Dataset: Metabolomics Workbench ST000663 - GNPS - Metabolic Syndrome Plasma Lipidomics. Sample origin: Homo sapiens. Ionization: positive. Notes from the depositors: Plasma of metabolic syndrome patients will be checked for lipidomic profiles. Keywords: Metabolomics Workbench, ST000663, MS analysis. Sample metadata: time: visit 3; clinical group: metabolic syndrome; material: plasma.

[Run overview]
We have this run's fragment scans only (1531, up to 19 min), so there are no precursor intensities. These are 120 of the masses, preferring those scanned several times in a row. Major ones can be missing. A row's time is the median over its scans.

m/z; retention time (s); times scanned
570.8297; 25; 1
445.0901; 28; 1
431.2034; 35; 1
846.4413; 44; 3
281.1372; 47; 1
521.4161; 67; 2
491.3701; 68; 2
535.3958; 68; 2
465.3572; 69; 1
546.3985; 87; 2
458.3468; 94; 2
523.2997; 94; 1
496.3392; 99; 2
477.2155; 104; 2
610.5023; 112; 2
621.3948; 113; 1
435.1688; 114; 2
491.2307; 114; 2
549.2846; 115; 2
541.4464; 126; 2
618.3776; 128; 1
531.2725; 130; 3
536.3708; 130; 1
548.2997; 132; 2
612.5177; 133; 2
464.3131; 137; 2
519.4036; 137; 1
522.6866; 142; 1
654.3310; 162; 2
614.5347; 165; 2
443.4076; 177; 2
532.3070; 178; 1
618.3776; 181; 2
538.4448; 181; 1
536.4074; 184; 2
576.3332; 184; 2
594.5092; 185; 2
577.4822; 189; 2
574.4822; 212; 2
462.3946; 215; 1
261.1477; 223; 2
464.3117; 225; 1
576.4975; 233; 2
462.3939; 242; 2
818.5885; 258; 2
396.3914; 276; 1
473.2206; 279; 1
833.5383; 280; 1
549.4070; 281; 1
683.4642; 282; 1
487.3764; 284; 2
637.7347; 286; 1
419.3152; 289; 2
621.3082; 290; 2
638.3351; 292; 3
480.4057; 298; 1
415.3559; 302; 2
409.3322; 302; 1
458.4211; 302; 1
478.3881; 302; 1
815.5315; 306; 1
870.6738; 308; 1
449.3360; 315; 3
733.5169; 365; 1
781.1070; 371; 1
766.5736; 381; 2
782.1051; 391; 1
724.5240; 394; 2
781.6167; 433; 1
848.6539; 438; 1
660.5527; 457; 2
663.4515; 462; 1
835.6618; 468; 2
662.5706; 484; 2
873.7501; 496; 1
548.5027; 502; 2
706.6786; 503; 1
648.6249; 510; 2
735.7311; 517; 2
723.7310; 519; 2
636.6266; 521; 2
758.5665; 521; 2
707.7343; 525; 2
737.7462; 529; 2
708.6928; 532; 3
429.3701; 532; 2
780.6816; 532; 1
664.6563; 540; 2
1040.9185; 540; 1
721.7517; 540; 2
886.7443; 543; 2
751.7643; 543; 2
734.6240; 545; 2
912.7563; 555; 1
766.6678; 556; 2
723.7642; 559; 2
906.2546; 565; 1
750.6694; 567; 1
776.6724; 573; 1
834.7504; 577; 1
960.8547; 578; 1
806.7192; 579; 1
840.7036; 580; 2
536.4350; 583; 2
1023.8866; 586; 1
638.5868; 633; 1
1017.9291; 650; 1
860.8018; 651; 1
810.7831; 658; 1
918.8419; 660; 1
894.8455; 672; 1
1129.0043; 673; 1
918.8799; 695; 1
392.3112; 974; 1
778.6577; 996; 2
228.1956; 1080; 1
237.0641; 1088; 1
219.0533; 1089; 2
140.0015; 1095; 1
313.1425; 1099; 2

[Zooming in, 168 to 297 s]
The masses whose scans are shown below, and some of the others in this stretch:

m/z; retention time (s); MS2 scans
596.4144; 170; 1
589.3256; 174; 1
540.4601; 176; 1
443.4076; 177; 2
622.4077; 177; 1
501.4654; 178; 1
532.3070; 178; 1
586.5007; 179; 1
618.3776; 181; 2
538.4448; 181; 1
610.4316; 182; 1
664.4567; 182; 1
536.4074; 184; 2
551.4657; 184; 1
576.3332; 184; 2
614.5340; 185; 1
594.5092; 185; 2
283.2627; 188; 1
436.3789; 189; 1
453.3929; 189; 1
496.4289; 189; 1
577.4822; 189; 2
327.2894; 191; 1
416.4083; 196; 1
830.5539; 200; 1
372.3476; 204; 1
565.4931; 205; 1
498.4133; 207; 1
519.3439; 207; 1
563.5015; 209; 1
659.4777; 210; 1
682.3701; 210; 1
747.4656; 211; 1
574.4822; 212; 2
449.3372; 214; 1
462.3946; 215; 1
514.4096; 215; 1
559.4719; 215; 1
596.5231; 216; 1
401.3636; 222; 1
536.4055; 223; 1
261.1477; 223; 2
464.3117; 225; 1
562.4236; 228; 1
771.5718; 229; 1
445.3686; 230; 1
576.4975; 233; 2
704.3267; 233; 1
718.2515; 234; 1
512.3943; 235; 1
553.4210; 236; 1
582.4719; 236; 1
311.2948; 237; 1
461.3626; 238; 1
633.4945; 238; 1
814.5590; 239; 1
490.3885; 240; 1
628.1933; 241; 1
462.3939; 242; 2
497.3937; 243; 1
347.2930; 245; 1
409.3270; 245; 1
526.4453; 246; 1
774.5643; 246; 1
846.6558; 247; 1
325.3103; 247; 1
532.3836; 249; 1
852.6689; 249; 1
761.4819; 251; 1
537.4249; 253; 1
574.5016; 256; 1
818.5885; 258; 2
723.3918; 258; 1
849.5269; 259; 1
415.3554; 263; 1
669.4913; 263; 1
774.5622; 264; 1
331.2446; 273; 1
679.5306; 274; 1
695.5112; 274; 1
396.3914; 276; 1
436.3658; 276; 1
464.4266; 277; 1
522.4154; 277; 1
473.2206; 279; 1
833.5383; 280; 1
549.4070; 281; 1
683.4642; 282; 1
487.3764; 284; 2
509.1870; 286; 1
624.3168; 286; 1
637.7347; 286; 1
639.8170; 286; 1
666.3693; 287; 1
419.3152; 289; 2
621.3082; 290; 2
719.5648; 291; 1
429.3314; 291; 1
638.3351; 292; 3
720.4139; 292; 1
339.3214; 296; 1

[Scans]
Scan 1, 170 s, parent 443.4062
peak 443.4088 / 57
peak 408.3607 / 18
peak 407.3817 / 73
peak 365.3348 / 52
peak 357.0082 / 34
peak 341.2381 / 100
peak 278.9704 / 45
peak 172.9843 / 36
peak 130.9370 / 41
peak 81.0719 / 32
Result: Tentative composition C27H55O4+. A better scan would help confirm this.

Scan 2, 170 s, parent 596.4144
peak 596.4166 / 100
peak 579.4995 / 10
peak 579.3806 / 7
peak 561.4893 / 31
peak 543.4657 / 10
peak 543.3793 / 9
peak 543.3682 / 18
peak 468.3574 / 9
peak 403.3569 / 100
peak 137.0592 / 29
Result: Likely formula C33H54O8 ([M+NH4]+, ion C33H58NO8+).
Peak assignments:
596.4166 = C33H58NO8+ (precursor)
543.3682 = C33H51O6+
403.3569 = C27H47O2+
137.0592 = C8H9O2+

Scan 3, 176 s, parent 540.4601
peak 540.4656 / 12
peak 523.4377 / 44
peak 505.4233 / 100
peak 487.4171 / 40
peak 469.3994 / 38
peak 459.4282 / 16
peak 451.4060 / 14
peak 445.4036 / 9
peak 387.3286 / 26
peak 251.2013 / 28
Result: Ion formula C32H62NO5+; adduct and structure open.
Peak assignments:
540.4656 = C32H62NO5+ (precursor)
523.4377 = C32H59O5+
505.4233 = C32H57O4+
487.4171 = C32H55O3+
445.4036 = C30H53O2+
251.2013 = C16H27O2+

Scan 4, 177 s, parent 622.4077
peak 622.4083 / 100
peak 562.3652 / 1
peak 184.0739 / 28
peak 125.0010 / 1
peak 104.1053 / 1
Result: Likely formula C31H61NO9P ([M]+, ion C31H61NO9P+). Likely class: Glycerophospholipids.
Peak assignments:
622.4083 = C31H61NO9P+ (precursor)
184.0739 = C5H15NO4P+
125.0010 = C2H6O4P+

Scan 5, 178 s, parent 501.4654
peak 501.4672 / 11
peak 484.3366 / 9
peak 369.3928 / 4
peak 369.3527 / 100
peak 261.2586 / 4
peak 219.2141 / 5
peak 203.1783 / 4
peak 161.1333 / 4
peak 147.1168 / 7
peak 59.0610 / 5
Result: Candidate ion formulas, none certain: C34H61O2+ 0.73. Assuming C34H61O2+: fragment formulas: 369.3527 C27H45+, 261.2586 C19H33+, 161.1333 C12H17+, 147.1168 C11H15+.

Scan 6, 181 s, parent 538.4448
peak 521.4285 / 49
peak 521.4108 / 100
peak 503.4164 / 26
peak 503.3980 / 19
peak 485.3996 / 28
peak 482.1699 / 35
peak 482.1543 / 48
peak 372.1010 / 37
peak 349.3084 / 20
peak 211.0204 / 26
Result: Tentative composition C32H60NO5+. A better scan would help confirm this.

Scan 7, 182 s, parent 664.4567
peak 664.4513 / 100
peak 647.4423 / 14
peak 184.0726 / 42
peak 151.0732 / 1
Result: Tentative composition C34H67NO9P+. A better scan would help confirm this.
Peak assignments:
664.4513 = C34H67NO9P+ (precursor)
184.0726 = C5H15NO4P+

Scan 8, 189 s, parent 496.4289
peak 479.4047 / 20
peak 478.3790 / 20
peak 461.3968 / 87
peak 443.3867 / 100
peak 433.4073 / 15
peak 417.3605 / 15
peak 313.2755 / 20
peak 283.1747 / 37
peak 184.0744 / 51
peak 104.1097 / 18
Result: Losses from the precursor: NH3 to 479.4047.

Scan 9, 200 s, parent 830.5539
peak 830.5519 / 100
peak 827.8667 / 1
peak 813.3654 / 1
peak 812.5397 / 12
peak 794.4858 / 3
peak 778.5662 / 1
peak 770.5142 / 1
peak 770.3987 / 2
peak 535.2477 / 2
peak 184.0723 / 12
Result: Tentative composition C44H81NO11P+.
Structure candidates for C44H80NO11P [M+H]+, most likely first:
0.08 CCCCCC=CCC1C(O)CC(=O)C1CC1OC1CCCC(=O)OC(COC(=O)CCCCCCCCCCCCCCC)COP(=O)([O-])OCC[N+](C)(C)C
0.04 p-isopge2-pc, CCCCCCCCCCCCCCCC(=O)OCC(COP(=O)([O-])OCC[N+](C)(C)C)OC(=O)CCCC=CCC1C(=O)CC(O)C1C=CC(O)CCCCC
0.88 none of these
Peak assignments:
830.5519 = C44H81NO11P+ (precursor)
812.5397 = C44H79NO10P+
770.5142 = C42H75O10P+•
184.0723 = C5H15NO4P+

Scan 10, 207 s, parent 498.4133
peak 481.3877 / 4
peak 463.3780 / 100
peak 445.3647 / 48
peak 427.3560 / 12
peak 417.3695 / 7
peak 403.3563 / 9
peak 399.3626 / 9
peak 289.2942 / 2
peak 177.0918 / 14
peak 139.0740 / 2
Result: Likely formula C29H52O5 ([M+NH4]+, ion C29H56NO5+).
Peak assignments:
463.3780 = C29H51O4+
445.3647 = C29H49O3+
427.3560 = C29H47O2+
403.3563 = C27H47O2+
399.3626 = C28H47O+
177.0918 = C11H13O2+

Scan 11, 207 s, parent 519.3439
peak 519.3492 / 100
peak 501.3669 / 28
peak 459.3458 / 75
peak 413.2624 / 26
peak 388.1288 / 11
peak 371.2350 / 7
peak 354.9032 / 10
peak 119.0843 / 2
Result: Appears at about the same time as scan 10, and together they fit one molecule, C29H52O5, as [M+NH4]+ there and [M+K]+ here. The ion is then C29H52KO5+.

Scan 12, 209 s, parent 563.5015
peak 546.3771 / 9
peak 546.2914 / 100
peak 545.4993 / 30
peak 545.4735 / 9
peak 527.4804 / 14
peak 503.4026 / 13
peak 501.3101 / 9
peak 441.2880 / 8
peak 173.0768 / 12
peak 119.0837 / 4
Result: Tentative composition C36H67O4+.

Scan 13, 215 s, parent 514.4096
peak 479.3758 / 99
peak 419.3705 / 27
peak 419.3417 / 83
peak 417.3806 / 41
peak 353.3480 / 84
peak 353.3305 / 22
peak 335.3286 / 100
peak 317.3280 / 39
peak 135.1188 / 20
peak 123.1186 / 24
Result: Losses from the precursor: H2O + NH3 to 479.3758.

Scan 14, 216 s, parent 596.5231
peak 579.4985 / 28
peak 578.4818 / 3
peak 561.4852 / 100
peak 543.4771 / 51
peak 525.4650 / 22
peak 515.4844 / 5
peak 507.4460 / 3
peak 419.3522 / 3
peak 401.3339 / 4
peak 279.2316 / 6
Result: Tentative composition C36H70NO5+.
Peak assignments:
579.4985 = C36H67O5+
561.4852 = C36H65O4+
543.4771 = C36H63O3+
525.4650 = C36H61O2+
515.4844 = C35H63O2+
279.2316 = C18H31O2+

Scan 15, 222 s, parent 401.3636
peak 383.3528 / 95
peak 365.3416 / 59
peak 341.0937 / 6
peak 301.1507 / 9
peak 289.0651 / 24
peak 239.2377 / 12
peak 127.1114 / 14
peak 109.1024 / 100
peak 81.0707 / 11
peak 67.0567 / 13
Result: Ion formula C24H49O4+; adduct and structure open. Likely class: Fatty Acyls.
Peak assignments:
383.3528 = C24H47O3+
365.3416 = C24H45O2+
239.2377 = C16H31O+
127.1114 = C8H15O+
109.1024 = C8H13+
81.0707 = C6H9+

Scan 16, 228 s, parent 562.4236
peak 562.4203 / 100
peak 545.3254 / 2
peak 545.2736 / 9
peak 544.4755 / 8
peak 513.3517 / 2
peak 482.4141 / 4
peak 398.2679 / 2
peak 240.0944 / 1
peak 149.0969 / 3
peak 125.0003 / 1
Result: Tentative composition C30H61NO6P+. A better scan would help confirm this.

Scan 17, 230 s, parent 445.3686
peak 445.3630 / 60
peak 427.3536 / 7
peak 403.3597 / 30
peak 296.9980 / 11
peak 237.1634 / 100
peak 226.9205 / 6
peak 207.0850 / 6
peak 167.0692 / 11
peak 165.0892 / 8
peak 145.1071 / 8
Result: Tentative composition C29H49O3+. A better scan would help confirm this.
Peak assignments:
445.3630 = C29H49O3+ (precursor)
403.3597 = C27H47O2+
237.1634 = C18H21+
167.0692 = C9H11O3+

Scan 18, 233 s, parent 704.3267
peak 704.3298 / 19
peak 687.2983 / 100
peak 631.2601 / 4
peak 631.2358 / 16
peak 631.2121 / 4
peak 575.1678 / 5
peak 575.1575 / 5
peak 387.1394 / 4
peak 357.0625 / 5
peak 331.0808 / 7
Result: No confident match or formula.

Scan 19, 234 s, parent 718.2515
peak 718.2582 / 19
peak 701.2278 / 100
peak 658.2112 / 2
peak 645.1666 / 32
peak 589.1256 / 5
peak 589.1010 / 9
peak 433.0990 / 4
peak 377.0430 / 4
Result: Losses from the precursor: NH3 to 701.2278. Candidate ion formulas, none certain: C31H44NO18+ 0.59; C29H45NNaO18+ 0.10. If right, neutral C31H40O18, [M+NH4]+. Assuming C31H44NO18+: fragment formulas: 701.2278 C31H41O18+, 645.1666 C27H33O18+, 589.1010 C23H25O18+, 433.0990 C17H21O13+.

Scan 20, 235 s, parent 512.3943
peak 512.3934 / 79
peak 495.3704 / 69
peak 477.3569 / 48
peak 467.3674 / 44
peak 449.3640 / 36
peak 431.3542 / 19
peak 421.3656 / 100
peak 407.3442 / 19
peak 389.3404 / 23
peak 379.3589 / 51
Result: Likely formula C29H50O6 ([M+NH4]+, ion C29H54NO6+).
Peak assignments:
512.3934 = C29H54NO6+ (precursor)
495.3704 = C29H51O6+
477.3569 = C29H49O5+
449.3640 = C28H49O4+
431.3542 = C28H47O3+
421.3656 = C27H49O3+
389.3404 = C26H45O2+
379.3589 = C25H47O2+

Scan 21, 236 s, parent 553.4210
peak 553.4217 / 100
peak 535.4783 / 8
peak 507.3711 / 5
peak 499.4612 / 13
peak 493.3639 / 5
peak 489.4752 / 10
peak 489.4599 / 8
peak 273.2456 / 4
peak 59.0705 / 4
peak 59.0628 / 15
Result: Tentative composition C31H57N2O6+. This ion alone may not settle the call.

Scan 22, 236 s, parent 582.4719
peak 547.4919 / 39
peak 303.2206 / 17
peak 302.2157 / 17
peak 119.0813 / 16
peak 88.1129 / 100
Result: Tentative composition C34H64NO6+. A better scan would help confirm this.
Peak assignments:
303.2206 = C19H29NO2+•
88.1129 = C5H14N+

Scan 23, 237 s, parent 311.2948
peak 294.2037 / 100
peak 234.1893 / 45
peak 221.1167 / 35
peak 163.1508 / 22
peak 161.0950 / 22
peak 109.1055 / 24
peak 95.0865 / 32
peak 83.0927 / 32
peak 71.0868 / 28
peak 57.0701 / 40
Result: Low-mass fragments fit 95.0865 C7H11+, 71.0868 C5H11+, 57.0701 C4H9+.

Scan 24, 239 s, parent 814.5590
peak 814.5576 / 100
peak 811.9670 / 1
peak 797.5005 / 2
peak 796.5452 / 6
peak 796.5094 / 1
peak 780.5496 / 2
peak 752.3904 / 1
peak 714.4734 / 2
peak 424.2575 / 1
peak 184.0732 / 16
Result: Likely formula C44H80NO10P ([M+H]+, ion C44H81NO10P+). Likely class: Glycerophospholipids.
Peak assignments:
814.5576 = C44H81NO10P+ (precursor)
796.5452 = C44H79NO9P+
714.4734 = C38H69NO9P+
184.0732 = C5H15NO4P+

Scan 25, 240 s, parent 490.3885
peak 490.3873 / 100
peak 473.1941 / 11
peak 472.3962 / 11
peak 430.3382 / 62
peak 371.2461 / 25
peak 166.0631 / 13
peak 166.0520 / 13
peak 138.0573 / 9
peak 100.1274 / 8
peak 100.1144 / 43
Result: Ion formula C30H52NO4+; adduct and structure open. A better scan would help confirm this. Much of the strong signal is not assigned to this ion.

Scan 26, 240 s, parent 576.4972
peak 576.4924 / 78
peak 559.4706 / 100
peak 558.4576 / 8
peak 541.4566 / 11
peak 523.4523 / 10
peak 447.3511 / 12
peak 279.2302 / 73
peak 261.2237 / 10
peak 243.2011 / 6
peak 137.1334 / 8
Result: Losses from the precursor: NH3 to 559.4706. Low-mass fragments fit 137.1334 C10H17+. Candidate ion formulas, none certain: C34H67NNaO4+ 0.09.

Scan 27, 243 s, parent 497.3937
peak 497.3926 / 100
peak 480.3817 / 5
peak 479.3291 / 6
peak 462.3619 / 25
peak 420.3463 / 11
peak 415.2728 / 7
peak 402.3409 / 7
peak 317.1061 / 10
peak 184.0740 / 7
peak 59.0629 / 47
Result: Ion formula C28H53N2O5+; adduct and structure open. This ion alone may not settle the call.

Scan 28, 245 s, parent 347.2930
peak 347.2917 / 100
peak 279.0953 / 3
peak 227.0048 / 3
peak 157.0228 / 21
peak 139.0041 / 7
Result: Tentative composition C21H40NaO2+. This ion alone may not settle the call.

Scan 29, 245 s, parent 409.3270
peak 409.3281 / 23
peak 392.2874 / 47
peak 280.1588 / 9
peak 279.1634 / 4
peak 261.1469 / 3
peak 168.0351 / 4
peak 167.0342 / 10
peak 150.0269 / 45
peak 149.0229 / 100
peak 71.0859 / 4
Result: Tentative composition C23H46NaO4+. This ion alone may not settle the call.

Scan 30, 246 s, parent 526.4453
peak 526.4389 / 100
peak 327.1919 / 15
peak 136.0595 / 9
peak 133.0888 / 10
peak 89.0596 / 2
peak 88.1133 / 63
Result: Candidate ion formulas, none certain: C31H60NO5+ 0.60. Assuming C31H60NO5+: fragment formulas: 136.0595 C4H10NO4+, 88.1133 C5H14N+.

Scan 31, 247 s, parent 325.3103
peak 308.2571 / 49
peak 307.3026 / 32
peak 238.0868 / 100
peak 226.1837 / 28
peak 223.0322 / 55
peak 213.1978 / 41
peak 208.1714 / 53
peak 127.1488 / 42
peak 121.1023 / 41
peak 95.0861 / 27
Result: Tentative composition C21H41O2+. This ion alone may not settle the call.

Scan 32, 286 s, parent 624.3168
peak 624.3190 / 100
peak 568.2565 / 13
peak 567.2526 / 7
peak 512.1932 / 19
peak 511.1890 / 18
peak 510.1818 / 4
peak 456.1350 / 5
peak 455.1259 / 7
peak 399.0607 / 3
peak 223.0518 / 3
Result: Losses from the precursor: C4H8 to 568.2565. Candidate ion formulas, none certain: C32H50NO9S+ 0.13.

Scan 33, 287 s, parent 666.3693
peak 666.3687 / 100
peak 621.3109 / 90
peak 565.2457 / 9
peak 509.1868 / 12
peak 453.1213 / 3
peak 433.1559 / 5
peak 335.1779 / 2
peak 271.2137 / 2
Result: Losses from the precursor: C2H7N to 621.3109. Candidate ion formulas, none certain: C31H56NO14+ 0.18.

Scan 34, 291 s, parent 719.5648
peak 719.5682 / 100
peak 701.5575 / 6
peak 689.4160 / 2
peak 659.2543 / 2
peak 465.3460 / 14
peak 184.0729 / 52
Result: Likely formula C39H79N2O7P ([M+H]+, ion C39H80N2O7P+).
Peak assignments:
719.5682 = C39H80N2O7P+ (precursor)
701.5575 = C39H78N2O6P+
465.3460 = C23H50N2O5P+
184.0729 = C5H15NO4P+

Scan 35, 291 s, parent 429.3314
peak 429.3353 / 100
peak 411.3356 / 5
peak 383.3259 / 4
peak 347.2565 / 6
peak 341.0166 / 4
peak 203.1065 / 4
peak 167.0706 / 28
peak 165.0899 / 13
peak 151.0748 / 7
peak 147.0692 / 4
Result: Tentative composition C28H45O3+. A better scan would help confirm this.
Peak assignments:
429.3353 = C28H45O3+ (precursor)
347.2565 = C22H35O3+
203.1065 = C13H15O2+
167.0706 = C9H11O3+
151.0748 = C9H11O2+

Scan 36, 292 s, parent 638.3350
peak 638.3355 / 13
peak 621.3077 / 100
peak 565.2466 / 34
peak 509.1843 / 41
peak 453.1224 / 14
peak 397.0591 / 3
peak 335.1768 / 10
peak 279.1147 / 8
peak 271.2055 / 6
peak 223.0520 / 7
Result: Tentative composition C33H54NO7P2+.
Structure candidates for C33H50O7P2 [M+NH4]+, most likely first:
0.39 CC(C)(C)c1ccc(OP2OCC3(CO2)COP(=O)(Oc2ccc(C(C)(C)C)cc2C(C)(C)C)OC3)c(C(C)(C)C)c1
0.61 none of these
Peak assignments:
638.3355 = C33H54NO7P2+ (precursor)
621.3077 = C33H51O7P2+
565.2466 = C29H43O7P2+
509.1843 = C25H35O7P2+
453.1224 = C21H27O7P2+
279.1147 = C15H20O3P+
271.2055 = C19H27O+
223.0520 = C11H12O3P+

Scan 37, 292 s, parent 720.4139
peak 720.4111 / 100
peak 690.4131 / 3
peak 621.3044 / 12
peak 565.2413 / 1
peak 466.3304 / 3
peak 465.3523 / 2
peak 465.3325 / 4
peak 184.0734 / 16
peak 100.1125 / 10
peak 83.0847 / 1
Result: Low-mass fragments fit 100.1125 C6H14N+, 83.0847 C6H11+.

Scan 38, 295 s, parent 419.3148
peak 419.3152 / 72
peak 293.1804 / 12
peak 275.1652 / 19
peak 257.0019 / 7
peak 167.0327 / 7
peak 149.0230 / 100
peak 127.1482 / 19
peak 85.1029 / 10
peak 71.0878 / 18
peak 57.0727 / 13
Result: Likely formula C26H42O4 ([M+H]+, ion C26H43O4+). Likely class: Benzene and substituted derivatives. A better scan would help confirm this.
Structure candidates for C26H42O4 [M+H]+, most likely first:
0.12 Diisononyl phthalate, CC(C)CCCCCCOC(=O)c1ccccc1C(=O)OCCCCCCC(C)C
0.06 Octyl decyl phthalate, CCCCCCCCCCOC(=O)c1ccccc1C(=O)OCCCCCCCC
0.82 none of these
Peak assignments:
419.3152 = C26H43O4+ (precursor)
275.1652 = C17H23O3+
149.0230 = C8H5O3+
127.1482 = C9H19+

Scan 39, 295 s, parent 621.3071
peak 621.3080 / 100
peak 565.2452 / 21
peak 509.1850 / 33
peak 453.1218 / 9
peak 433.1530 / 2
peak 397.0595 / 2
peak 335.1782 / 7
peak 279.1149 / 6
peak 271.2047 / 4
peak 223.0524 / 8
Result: Likely formula C33H50O7P2 ([M+H]+, ion C33H51O7P2+). Likely class: Benzene and substituted derivatives.
Peak assignments:
621.3080 = C33H51O7P2+ (precursor)
565.2452 = C29H43O7P2+
509.1850 = C25H35O7P2+
453.1218 = C21H27O7P2+
433.1530 = C19H31O7P2+
397.0595 = C17H19O7P2+
279.1149 = C15H20O3P+
271.2047 = C19H27O+
223.0524 = C11H12O3P+

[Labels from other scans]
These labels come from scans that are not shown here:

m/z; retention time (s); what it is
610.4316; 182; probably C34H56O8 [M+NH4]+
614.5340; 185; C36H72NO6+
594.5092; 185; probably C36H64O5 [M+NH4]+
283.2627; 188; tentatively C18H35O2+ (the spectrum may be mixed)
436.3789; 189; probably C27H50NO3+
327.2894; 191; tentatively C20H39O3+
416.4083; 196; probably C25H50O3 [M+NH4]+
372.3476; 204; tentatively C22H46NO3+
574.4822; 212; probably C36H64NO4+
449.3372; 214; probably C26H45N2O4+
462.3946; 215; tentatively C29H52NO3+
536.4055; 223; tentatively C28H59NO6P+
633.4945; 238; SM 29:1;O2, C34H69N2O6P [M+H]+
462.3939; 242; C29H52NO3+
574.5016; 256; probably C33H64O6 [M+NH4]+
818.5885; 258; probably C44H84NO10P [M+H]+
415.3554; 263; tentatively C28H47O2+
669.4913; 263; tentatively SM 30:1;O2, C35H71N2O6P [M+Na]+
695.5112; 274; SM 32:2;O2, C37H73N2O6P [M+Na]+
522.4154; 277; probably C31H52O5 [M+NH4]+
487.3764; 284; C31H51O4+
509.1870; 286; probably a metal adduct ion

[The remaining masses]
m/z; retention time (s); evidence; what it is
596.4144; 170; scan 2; probably C33H54O8 [M+NH4]+
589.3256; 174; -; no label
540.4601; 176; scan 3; C32H62NO5+
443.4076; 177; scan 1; tentatively C27H55O4+
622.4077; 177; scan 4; probably C31H61NO9P [M]+
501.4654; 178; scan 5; no label
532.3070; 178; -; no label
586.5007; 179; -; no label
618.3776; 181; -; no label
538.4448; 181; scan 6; tentatively C32H60NO5+
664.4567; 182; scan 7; tentatively C34H67NO9P+
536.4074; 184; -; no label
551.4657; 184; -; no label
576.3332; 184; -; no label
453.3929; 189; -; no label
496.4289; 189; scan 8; no label
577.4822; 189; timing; probably [M+H]+ of the molecule that gives 594.5092 (C36H64O5)
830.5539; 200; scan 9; tentatively C44H81NO11P+
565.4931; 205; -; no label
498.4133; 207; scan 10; probably C29H52O5 [M+NH4]+
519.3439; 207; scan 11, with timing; probably [M+K]+ of the molecule that gives 498.4133 (C29H52O5)
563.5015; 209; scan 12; tentatively C36H67O4+
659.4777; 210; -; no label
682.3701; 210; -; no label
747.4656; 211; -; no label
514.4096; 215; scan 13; no label
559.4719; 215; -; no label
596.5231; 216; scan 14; tentatively C36H70NO5+
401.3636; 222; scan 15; C24H49O4+
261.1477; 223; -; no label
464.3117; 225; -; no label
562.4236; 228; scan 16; tentatively C30H61NO6P+
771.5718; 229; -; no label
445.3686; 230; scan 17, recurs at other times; tentatively C29H49O3+ (perhaps background, or a peak's tail)
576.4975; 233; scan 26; no label
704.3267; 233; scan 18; no label
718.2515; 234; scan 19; no label
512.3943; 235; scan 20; probably C29H50O6 [M+NH4]+
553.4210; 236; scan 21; tentatively C31H57N2O6+
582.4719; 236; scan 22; tentatively C34H64NO6+
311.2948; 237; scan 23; no label
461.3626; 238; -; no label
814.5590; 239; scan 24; probably C44H80NO10P [M+H]+
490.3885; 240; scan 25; probably C30H52NO4+ (the spectrum may be mixed)
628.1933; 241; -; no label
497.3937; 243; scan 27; probably C28H53N2O5+
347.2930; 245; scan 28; tentatively C21H40NaO2+
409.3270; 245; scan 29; tentatively C23H46NaO4+
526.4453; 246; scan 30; no label
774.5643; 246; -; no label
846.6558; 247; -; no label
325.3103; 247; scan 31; tentatively C21H41O2+
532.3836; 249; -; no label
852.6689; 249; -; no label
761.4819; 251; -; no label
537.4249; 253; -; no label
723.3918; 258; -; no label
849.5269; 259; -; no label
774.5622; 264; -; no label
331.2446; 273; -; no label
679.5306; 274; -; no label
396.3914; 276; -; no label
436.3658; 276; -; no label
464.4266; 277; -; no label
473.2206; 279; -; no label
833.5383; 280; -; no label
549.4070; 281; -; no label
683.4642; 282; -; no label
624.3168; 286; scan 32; no label
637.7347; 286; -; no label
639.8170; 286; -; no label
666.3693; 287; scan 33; no label
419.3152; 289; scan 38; probably C26H42O4 [M+H]+
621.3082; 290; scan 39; probably C33H50O7P2 [M+H]+
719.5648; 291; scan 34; probably C39H79N2O7P [M+H]+
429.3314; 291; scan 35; tentatively C28H45O3+
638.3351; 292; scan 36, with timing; probably [M+NH4]+ of the molecule that gives 621.3082 (C33H50O7P2)
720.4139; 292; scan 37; no label
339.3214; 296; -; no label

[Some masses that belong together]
- At 185 s, 2 masses probably come from one molecule, C36H64O5: 594.5092 [M+NH4]+ and 577.4822 [M+H]+.
- At 207 s, 2 masses probably come from one molecule, C29H52O5: 498.4133 [M+NH4]+ and 519.3439 [M+K]+.
- At 290 s, 2 masses probably come from one molecule, C33H50O7P2: 621.3082 [M+H]+ and 638.3351 [M+NH4]+.